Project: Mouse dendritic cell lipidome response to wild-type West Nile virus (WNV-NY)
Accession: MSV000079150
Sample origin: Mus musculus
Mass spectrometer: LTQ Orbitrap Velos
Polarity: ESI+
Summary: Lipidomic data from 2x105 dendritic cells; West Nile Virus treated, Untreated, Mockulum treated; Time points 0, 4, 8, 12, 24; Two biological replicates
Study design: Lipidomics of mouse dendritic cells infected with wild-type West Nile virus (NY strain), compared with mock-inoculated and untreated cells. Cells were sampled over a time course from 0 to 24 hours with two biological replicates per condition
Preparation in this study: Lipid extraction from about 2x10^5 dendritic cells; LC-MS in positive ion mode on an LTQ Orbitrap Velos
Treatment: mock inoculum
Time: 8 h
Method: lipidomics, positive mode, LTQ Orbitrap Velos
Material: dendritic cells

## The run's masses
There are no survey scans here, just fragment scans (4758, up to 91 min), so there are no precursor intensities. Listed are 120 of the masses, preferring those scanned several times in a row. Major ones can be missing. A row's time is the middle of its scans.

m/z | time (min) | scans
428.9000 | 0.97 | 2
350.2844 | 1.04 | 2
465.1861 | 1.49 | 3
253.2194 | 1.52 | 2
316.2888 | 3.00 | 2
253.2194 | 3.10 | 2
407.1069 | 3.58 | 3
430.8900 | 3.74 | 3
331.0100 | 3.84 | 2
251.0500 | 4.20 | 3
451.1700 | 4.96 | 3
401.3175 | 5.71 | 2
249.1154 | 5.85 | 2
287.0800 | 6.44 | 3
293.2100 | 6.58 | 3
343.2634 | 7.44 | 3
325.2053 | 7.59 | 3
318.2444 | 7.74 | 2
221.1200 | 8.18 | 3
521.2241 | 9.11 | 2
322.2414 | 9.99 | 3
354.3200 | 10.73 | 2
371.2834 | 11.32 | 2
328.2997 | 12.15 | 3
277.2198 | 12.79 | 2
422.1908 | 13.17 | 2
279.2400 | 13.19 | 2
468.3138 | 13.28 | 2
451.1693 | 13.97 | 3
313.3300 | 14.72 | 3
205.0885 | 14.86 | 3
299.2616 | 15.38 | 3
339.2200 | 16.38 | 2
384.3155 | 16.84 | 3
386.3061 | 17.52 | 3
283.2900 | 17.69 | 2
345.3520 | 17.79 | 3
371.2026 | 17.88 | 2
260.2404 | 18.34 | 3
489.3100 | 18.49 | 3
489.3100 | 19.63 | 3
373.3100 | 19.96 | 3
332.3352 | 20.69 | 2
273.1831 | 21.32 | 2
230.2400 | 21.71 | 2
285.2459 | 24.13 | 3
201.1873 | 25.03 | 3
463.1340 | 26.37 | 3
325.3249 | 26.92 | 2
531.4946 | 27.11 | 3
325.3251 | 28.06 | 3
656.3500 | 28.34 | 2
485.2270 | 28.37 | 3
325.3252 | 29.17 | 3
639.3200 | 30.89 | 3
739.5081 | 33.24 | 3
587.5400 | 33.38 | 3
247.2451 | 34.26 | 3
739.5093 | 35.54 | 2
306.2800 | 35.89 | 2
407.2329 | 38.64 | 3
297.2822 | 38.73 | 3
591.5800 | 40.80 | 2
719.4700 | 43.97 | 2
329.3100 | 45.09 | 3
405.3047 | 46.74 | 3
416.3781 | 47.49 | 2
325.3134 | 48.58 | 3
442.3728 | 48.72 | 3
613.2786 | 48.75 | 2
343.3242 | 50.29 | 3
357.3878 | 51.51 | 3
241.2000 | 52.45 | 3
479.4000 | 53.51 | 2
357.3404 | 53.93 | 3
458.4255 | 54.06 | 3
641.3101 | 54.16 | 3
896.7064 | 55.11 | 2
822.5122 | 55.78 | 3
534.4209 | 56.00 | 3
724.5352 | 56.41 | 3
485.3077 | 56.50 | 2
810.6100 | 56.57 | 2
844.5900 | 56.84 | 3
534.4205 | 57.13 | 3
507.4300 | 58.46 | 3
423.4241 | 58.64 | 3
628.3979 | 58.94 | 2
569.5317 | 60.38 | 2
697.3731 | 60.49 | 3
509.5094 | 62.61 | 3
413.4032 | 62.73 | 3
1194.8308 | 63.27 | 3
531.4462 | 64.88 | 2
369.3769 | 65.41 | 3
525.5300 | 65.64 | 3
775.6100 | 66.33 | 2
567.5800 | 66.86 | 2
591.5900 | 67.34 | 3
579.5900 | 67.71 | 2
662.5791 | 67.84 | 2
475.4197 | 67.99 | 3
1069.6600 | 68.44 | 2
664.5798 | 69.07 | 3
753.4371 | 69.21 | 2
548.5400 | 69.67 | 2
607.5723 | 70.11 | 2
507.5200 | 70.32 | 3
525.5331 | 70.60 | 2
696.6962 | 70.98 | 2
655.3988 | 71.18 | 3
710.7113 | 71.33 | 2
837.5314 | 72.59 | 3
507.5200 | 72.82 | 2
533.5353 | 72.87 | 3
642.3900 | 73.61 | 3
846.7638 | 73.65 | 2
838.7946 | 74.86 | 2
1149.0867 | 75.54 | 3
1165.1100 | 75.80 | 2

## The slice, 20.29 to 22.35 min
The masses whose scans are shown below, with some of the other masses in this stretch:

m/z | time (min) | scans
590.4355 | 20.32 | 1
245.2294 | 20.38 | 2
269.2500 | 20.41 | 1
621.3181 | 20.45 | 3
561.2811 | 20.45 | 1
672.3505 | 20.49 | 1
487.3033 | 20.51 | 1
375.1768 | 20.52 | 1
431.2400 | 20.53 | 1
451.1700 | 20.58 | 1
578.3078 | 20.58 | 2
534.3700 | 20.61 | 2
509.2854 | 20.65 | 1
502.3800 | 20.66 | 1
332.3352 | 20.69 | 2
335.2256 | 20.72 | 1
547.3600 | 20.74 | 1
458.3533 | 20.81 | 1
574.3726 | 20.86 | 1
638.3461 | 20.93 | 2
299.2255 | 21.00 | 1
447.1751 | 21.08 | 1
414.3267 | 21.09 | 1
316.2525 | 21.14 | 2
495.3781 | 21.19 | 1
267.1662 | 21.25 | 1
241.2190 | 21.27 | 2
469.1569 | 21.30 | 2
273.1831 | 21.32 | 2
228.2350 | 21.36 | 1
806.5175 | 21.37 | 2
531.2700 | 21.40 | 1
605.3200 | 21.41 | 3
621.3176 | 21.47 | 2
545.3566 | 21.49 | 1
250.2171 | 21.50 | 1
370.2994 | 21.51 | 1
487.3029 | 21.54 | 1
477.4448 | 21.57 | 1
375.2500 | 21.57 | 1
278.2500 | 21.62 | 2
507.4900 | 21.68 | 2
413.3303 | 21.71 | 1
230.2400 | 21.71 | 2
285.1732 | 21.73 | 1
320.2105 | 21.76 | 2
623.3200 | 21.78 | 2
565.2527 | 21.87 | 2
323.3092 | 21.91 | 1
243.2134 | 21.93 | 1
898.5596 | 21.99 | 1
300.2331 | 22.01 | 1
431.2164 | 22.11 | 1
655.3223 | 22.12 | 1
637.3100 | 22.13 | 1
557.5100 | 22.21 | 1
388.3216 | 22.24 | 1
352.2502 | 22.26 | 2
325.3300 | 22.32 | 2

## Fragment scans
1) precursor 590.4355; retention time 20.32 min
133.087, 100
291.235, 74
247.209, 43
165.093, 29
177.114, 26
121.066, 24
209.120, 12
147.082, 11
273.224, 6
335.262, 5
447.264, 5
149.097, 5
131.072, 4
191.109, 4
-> [M+NH4]+ of C31H56O9; a weak lead is CCCCCCCCCc1ccc(OCCOCCOCCOCCOCCOCCOCCOCCO)cc1 or something close to it. (p = 0.52).
Chance of each structure for C31H56O9 [M+NH4]+:
32% CCCCCCCCCc1ccc(OCCOCCOCCOCCOCCOCCOCCOCCO)cc1
6% CCCCCCC(C)(C)c1ccc(OCCOCCOCCOCCOCCOCCOCCOCCO)cc1
4% CCC(C)CCC(CC)c1ccc(OCCOCCOCCOCCOCCOCCOCCOCCO)cc1
4% CCCCC(CCCC)c1ccc(OCCOCCOCCOCCOCCOCCOCCOCCO)cc1
3% CCCCCC(C)(CC)c1ccc(OCCOCCOCCOCCOCCOCCOCCOCCO)cc1
51% other
Annotated peaks:
m/z 447.264 C22H39O9+
m/z 291.235 C19H31O2+
m/z 273.224 C19H29O+
m/z 247.209 C17H27O+
m/z 209.120 C12H17O3+
m/z 165.093 C10H13O2+
m/z 149.097 C10H13O+
m/z 147.082 C10H11O+
m/z 131.072 C6H11O3+
m/z 121.066 C8H9O+

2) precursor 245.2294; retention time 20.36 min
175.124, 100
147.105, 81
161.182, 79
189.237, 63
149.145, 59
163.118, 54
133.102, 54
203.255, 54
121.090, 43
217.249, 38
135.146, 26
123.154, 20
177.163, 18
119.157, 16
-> Tentative composition C18H29+. A better scan would help confirm this. Some main peaks are unassigned, so the spectrum may be mixed.

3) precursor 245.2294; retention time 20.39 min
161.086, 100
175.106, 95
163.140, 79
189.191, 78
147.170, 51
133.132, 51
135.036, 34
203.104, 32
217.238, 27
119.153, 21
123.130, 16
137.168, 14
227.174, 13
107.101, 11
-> Tentative composition C18H29+. A better scan would help confirm this. Some main peaks are unassigned, so the spectrum may be mixed.

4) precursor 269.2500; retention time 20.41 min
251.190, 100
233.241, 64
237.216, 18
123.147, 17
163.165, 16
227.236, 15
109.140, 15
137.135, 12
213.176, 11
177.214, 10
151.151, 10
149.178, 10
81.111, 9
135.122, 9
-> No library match. Formula: undetermined. Small ions: 151.151 C11H19+, 137.135 C10H17+.

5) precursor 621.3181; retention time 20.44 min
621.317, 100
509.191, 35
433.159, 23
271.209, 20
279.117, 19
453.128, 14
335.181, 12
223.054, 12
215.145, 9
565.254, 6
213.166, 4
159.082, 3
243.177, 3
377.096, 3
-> Ion C33H51O7P2+, likely [M+H]+ of C33H50O7P2; structure open. (p = 0.96). Likely class: Benzene and substituted derivatives.
Annotated peaks:
m/z 621.317 C33H51O7P2+ (precursor)
m/z 565.254 C29H43O7P2+ (loss of C4H8)
m/z 509.191 C25H35O7P2+
m/z 453.128 C21H27O7P2+
m/z 433.159 C19H31O7P2+
m/z 377.096 C15H23O7P2+
m/z 271.209 C19H27O+
m/z 243.177 C17H23O+
m/z 223.054 C11H12O3P+
m/z 215.145 C15H19O+
m/z 213.166 C16H21+
m/z 159.082 C11H11O+

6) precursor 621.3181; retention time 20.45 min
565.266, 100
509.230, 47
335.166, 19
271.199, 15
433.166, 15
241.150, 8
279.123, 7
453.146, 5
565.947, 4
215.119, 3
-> Composition C33H51O7P2+; not identified further. A better scan would help confirm this.

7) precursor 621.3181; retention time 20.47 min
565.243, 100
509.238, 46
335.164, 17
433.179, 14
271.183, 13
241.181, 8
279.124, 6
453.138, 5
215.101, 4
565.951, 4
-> Composition C33H51O7P2+; not identified further. A better scan would help confirm this.

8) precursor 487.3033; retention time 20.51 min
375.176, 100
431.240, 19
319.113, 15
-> Ion C29H44O4P+, likely [M+H]+ of C29H43O4P; structure open. (p = 0.92). Likely class: Organic phosphoric acids and derivatives.
Chance of each structure for C29H43O4P [M+H]+:
53% CC(C)(C)c1cc2c(c(C(C)(C)C)c1)OP(=O)(O)Oc1c(cc(C(C)(C)C)cc1C(C)(C)C)C2
4% CC(C)(C)c1ccc2c(C(C)(C)C)c1Cc1c(C(C)(C)C)ccc(c1C(C)(C)C)OP(=O)(O)O2
4% COP1(=O)Oc2c(cc(C(C)(C)C)cc2C(C)(C)C)-c2cc(C(C)(C)C)cc(C(C)(C)C)c2O1
4% CC(C)(C)c1cc2c(c(C(C)(C)C)c1)Cc1c(cc(C(C)(C)C)cc1C(C)(C)C)OP(=O)(O)O2
35% other
Annotated peaks:
m/z 431.240 C25H36O4P+ (loss of C4H8)
m/z 375.176 C21H28O4P+
m/z 319.113 C17H20O4P+

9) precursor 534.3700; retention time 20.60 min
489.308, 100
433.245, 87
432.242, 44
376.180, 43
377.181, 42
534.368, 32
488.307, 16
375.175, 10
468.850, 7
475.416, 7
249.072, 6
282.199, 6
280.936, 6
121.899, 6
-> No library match. Ranked ion formulas (unconfirmed): C27H52NO9+, score 0.12.

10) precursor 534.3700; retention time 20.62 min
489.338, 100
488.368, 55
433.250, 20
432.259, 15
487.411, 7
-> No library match. Ranked ion formulas (unconfirmed): C27H52NO9+, score 0.32. Losses from the precursor: CH2O2 to 488.368.

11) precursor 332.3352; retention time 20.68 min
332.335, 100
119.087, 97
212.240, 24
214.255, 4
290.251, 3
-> [M]+ of C23H42N; probably dodecyl-[(4-ethylphenyl)methyl]-dimethylazanium, CCCCCCCCCCCC[N+](C)(C)Cc1ccc(CC)cc1 or a near isomer. (p = 0.72).
Annotated peaks:
m/z 332.335 C23H42N+ (precursor)
m/z 212.240 C14H30N+
m/z 119.087 C9H11+

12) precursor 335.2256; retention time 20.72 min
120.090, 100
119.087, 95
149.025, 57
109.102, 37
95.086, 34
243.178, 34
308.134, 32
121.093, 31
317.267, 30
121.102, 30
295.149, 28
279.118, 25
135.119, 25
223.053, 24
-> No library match. Formula: undetermined. Small ions: 135.119 C10H15+.

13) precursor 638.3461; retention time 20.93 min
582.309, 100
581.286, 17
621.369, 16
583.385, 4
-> Tentative composition C33H54NO7P2+. This ion alone may not settle the call.

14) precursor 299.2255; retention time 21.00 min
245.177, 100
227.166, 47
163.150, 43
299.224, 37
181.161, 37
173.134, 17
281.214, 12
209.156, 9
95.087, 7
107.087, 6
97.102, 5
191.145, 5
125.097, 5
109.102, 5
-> Ion C17H31O4+, likely [M+H]+ of C17H30O4; structure open. (p = 0.82).
Chance of each structure for C17H30O4 [M+H]+:
29% 1,6-dioxacyclononadecane-7,19-dione, O=C1CCCCCCCCCCCC(=O)OCCCCO1
20% 3-methyl-1,5-dioxacyclooctadecane-6,18-dione, CC1COC(=O)CCCCCCCCCCCC(=O)OC1
51% other
Annotated peaks:
m/z 299.224 C17H31O4+ (precursor)
m/z 281.214 C17H29O3+ (loss of H2O)
m/z 245.177 C13H25O4+ (loss of C4H6)
m/z 227.166 C13H23O3+ (loss of C4H8O)
m/z 209.156 C13H21O2+ (loss of C4H10O2)
m/z 181.161 C12H21O+
m/z 163.150 C12H19+
m/z 125.097 C8H13O+
m/z 109.102 C8H13+
m/z 107.087 C8H11+
m/z 97.102 C7H13+
m/z 95.087 C7H11+

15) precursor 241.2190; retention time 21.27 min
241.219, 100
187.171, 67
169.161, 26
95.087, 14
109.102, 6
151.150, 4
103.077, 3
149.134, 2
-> Composition C15H29O2+; not identified further. (p = 0.99).
Annotated peaks:
m/z 241.219 C15H29O2+ (precursor)
m/z 187.171 C11H23O2+ (loss of C4H6)
m/z 169.161 C11H21O+ (loss of C4H8O)
m/z 151.150 C11H19+ (loss of C4H10O2)
m/z 109.102 C8H13+
m/z 103.077 C5H11O2+
m/z 95.087 C7H11+

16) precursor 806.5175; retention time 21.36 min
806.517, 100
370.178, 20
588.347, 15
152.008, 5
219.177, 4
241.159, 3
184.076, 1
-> [M+Na]+ of C48H69N3O6; a weak lead is CC(C)Cc1cc(Cn2c(=O)n(Cc3cc(CC(C)C)c(O)c(C(C)(C)C)c3)c(=O)n(Cc3cc(CC(C)C)c(O)c(C(C)(C)C)c3)c2=O)cc(C(C)(C)C)c1O or something close to it. (p = 0.51). Likely class: Benzene and substituted derivatives.
Annotated peaks:
m/z 806.517 C48H69N3NaO6+ (precursor)
m/z 219.177 C15H23O+
m/z 184.076 C10H11NNaO+
m/z 152.008 C3H3N3NaO3+

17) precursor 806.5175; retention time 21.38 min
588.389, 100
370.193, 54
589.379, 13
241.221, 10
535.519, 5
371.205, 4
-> Ion C48H69N3NaO6+, likely [M+Na]+ of C48H69N3O6; structure open. (p = 0.75). Likely class: Benzene and substituted derivatives. A better scan would help confirm this.
Annotated peaks:
m/z 241.221 C15H29O2+

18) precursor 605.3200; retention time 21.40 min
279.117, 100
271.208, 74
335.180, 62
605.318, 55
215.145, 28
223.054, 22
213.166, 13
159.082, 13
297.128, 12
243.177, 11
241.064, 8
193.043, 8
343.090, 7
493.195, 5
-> Level 2: Bis (2,4-di-tert-butylphenyl) pentaerythritol diphosphite | C33H50O6P2 | [M+H]+ | CC(C)(C)c1ccc(OP2OCC3(CO2)COP(Oc2ccc(C(C)(C)C)cc2C(C)(C)C)OC3)c(C(C)(C)C)c1 Regioisomers cannot be ruled out by MS2.
Annotated peaks:
m/z 605.318 C33H51O6P2+ (precursor)
m/z 271.208 C19H27O+
m/z 243.177 C17H23O+
m/z 215.145 C15H19O+
m/z 213.166 C16H21+
m/z 159.082 C11H11O+

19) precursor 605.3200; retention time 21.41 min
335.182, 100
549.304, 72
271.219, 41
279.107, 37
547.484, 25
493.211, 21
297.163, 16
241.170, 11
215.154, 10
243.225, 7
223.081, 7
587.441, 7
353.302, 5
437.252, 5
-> Likely Bis (2,4-di-tert-butylphenyl) pentaerythritol diphosphite, CC(C)(C)c1ccc(OP2OCC3(CO2)COP(Oc2ccc(C(C)(C)C)cc2C(C)(C)C)OC3)c(C(C)(C)C)c1 (C33H50O6P2, [M+H]+). (p = 0.73). Likely class: Benzene and substituted derivatives. A better scan would help confirm this.
Chance of each structure for C33H50O6P2 [M+H]+:
73% Bis (2,4-di-tert-butylphenyl) pentaerythritol diphosphite, CC(C)(C)c1ccc(OP2OCC3(CO2)COP(Oc2ccc(C(C)(C)C)cc2C(C)(C)C)OC3)c(C(C)(C)C)c1
27% other
Annotated peaks:
m/z 335.182 C19H28O3P+
m/z 297.163 C16H26O3P+

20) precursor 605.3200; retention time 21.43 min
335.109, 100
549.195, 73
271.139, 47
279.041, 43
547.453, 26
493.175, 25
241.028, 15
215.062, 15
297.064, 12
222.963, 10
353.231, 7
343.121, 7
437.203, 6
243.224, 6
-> Composition C33H51O6P2+; not identified further. A better scan would help confirm this. Some main peaks are unassigned, so the spectrum may be mixed.

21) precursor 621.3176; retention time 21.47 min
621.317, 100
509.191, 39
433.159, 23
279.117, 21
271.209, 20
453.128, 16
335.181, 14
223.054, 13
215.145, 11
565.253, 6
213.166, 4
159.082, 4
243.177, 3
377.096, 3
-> Ion C33H51O7P2+, likely [M+H]+ of C33H50O7P2; structure open. (p = 0.96). Likely class: Benzene and substituted derivatives.
Annotated peaks:
m/z 621.317 C33H51O7P2+ (precursor)
m/z 565.253 C29H43O7P2+ (loss of C4H8)
m/z 509.191 C25H35O7P2+
m/z 453.128 C21H27O7P2+
m/z 433.159 C19H31O7P2+
m/z 377.096 C15H23O7P2+
m/z 271.209 C19H27O+
m/z 243.177 C17H23O+
m/z 215.145 C15H19O+
m/z 213.166 C16H21+
m/z 159.082 C11H11O+

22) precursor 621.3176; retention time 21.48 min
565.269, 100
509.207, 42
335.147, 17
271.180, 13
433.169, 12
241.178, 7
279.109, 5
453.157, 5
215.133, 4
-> Composition C33H51O7P2+; not identified further. A better scan would help confirm this.

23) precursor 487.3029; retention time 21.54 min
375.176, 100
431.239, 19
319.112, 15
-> Ion C29H44O4P+, likely [M+H]+ of C29H43O4P; structure open. (p = 0.92). Likely class: Organic phosphoric acids and derivatives.
Chance of each structure for C29H43O4P [M+H]+:
53% CC(C)(C)c1cc2c(c(C(C)(C)C)c1)OP(=O)(O)Oc1c(cc(C(C)(C)C)cc1C(C)(C)C)C2
4% CC(C)(C)c1ccc2c(C(C)(C)C)c1Cc1c(C(C)(C)C)ccc(c1C(C)(C)C)OP(=O)(O)O2
4% COP1(=O)Oc2c(cc(C(C)(C)C)cc2C(C)(C)C)-c2cc(C(C)(C)C)cc(C(C)(C)C)c2O1
4% CC(C)(C)c1cc2c(c(C(C)(C)C)c1)Cc1c(cc(C(C)(C)C)cc1C(C)(C)C)OP(=O)(O)O2
35% other
Annotated peaks:
m/z 431.239 C25H36O4P+ (loss of C4H8)
m/z 375.176 C21H28O4P+
m/z 319.112 C17H20O4P+

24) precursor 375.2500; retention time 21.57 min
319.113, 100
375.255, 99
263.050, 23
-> Composition C21H36NaO4+; not identified further. This ion alone may not settle the call.

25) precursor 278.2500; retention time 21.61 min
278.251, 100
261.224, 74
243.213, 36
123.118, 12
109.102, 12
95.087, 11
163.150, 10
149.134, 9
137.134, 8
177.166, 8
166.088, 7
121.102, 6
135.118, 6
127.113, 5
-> Composition C18H32NO+; not identified further. (p = 0.98).
Annotated peaks:
m/z 278.251 C18H32NO+ (precursor)
m/z 261.224 C18H29O+ (loss of NH3)
m/z 243.213 C18H27+ (loss of H2O + NH3)
m/z 177.166 C13H21+
m/z 163.150 C12H19+
m/z 149.134 C11H17+
m/z 137.134 C10H17+
m/z 135.118 C10H15+
m/z 127.113 C8H15O+
m/z 123.118 C9H15+
m/z 121.102 C9H13+
m/z 109.102 C8H13+
m/z 95.087 C7H11+

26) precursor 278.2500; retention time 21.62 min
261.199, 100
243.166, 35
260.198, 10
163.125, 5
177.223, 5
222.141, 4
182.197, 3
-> Composition C18H32NO+; not identified further. A better scan would help confirm this. Some main peaks are unassigned, so the spectrum may be mixed.

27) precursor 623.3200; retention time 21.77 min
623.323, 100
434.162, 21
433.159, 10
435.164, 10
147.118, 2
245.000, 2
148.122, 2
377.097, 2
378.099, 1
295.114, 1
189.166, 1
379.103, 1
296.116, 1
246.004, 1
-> Tentative composition C33H51O7P2+. What was isolated is the M+2 isotope of that ion.

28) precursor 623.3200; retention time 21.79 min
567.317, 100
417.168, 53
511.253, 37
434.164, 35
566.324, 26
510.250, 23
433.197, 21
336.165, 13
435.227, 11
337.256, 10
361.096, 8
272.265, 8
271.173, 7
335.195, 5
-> Tentative composition C33H51O7P2+. What was isolated is the M+2 isotope of that ion.

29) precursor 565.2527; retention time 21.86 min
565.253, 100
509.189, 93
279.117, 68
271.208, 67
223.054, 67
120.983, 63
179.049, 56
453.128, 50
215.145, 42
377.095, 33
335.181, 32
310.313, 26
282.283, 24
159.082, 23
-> Tentative composition C29H43O7P2+. (p = 0.58).
Annotated peaks:
m/z 565.253 C29H43O7P2+ (precursor)
m/z 509.189 C25H35O7P2+ (loss of C4H8)
m/z 453.128 C21H27O7P2+
m/z 377.095 C15H23O7P2+
m/z 271.208 C19H27O+
m/z 215.145 C15H19O+
m/z 159.082 C11H11O+

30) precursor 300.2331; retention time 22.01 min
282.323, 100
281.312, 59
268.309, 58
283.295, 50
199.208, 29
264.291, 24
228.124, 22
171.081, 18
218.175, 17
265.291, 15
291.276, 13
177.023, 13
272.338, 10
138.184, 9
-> Composition C18H31NNaO+; not identified further. This ion alone may not settle the call. Some main peaks are unassigned, so the spectrum may be mixed.

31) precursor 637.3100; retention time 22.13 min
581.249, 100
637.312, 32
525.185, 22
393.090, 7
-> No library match. Ranked ion formulas (unconfirmed): C29H49O15+, score 0.37. Losses from the precursor: C4H8 to 581.249.

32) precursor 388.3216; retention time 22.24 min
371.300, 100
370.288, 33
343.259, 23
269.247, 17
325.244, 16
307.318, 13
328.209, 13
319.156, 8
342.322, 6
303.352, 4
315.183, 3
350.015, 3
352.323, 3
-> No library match. Ranked ion formulas (unconfirmed): C25H42NO2+, score 0.38.

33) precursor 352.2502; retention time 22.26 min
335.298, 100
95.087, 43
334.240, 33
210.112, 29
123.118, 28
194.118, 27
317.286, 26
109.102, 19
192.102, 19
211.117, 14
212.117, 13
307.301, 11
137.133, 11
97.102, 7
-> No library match. Formula: undetermined. Losses from the precursor: H2O to 334.240. Small ions: 97.102 C7H13+.

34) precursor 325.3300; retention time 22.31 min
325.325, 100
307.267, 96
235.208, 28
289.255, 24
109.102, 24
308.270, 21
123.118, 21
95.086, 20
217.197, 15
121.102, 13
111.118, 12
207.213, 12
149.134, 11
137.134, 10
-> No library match. Formula: undetermined. Small ions: 111.118 C8H15+.

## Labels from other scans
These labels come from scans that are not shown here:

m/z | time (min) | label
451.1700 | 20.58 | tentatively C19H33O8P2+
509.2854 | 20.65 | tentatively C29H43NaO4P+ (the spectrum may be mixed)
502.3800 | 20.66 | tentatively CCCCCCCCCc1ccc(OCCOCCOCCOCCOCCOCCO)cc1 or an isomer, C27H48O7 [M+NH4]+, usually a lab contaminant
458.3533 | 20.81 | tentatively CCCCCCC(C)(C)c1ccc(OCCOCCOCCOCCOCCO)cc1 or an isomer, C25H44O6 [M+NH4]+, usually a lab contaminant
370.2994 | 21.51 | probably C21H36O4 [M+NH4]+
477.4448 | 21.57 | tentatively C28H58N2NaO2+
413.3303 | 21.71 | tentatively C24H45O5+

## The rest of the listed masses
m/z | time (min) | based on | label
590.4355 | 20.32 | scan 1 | tentatively CCCCCCCCCc1ccc(OCCOCCOCCOCCOCCOCCOCCOCCO)cc1 or an isomer, C31H56O9 [M+NH4]+, usually a lab contaminant
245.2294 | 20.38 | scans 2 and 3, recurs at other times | tentatively C18H29+ (the spectrum may be mixed) (perhaps background, or a peak's tail)
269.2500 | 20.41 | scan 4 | no label
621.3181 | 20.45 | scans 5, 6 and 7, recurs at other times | probably C33H50O7P2 [M+H]+ (perhaps background, or a peak's tail)
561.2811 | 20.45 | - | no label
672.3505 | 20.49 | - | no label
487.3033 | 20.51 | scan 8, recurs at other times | probably C29H43O4P [M+H]+ (perhaps background, or a peak's tail)
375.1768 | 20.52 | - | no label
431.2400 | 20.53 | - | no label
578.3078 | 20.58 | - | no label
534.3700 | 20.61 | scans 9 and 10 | no label
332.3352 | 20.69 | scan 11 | likely dodecyl-[(4-ethylphenyl)methyl]-dimethylazanium or an isomer, C23H42N [M]+, usually a lab contaminant
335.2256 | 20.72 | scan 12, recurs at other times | no label (perhaps background, or a peak's tail)
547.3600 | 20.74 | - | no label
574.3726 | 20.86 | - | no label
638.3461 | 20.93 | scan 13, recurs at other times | tentatively C33H54NO7P2+ (perhaps background, or a peak's tail)
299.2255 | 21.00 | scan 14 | probably C17H30O4 [M+H]+
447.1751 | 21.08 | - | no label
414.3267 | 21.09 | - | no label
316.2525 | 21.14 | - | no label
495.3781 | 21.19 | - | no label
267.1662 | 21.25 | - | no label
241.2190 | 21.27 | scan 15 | C15H29O2+
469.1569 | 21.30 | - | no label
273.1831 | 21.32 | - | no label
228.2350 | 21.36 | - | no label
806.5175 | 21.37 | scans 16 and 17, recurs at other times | tentatively CC(C)Cc1cc(Cn2c(=O)n(Cc3cc(CC(C)C)c(O)c(C(C)(C)C)c3)c(=O)n(Cc3cc(CC(C)C)c(O)c(C(C)(C)C)c3)c2=O)cc(C(C)(C)C)c1O or an isomer, C48H69N3O6 [M+Na]+, usually a lab contaminant (perhaps background, or a peak's tail)
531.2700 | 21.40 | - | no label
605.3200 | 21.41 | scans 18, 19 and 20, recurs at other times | putatively Bis (2,4-di-tert-butylphenyl) pentaerythritol diphosphite, C33H50O6P2 [M+H]+, usually a lab contaminant (perhaps background, or a peak's tail)
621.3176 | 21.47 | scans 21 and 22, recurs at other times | probably C33H50O7P2 [M+H]+ (perhaps background, or a peak's tail)
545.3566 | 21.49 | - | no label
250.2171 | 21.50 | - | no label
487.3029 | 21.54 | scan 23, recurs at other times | probably C29H43O4P [M+H]+ (perhaps background, or a peak's tail)
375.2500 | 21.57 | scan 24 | probably C21H36NaO4+
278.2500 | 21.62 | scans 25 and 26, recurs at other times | C18H32NO+ (perhaps background, or a peak's tail)
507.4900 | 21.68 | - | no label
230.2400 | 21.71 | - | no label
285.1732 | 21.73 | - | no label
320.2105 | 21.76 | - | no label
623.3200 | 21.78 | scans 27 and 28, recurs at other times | perhaps an isotope peak of C33H51O7P2+ (perhaps background, or a peak's tail)
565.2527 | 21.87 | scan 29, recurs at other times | tentatively C29H43O7P2+ (perhaps background, or a peak's tail)
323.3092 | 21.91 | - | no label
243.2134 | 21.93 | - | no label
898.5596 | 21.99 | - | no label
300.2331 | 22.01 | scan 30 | probably C18H31NNaO+ (the spectrum may be mixed)
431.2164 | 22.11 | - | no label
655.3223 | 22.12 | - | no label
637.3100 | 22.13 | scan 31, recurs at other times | no label (perhaps background, or a peak's tail)
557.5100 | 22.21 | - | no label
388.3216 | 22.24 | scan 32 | no label
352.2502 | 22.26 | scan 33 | no label
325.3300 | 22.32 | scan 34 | no label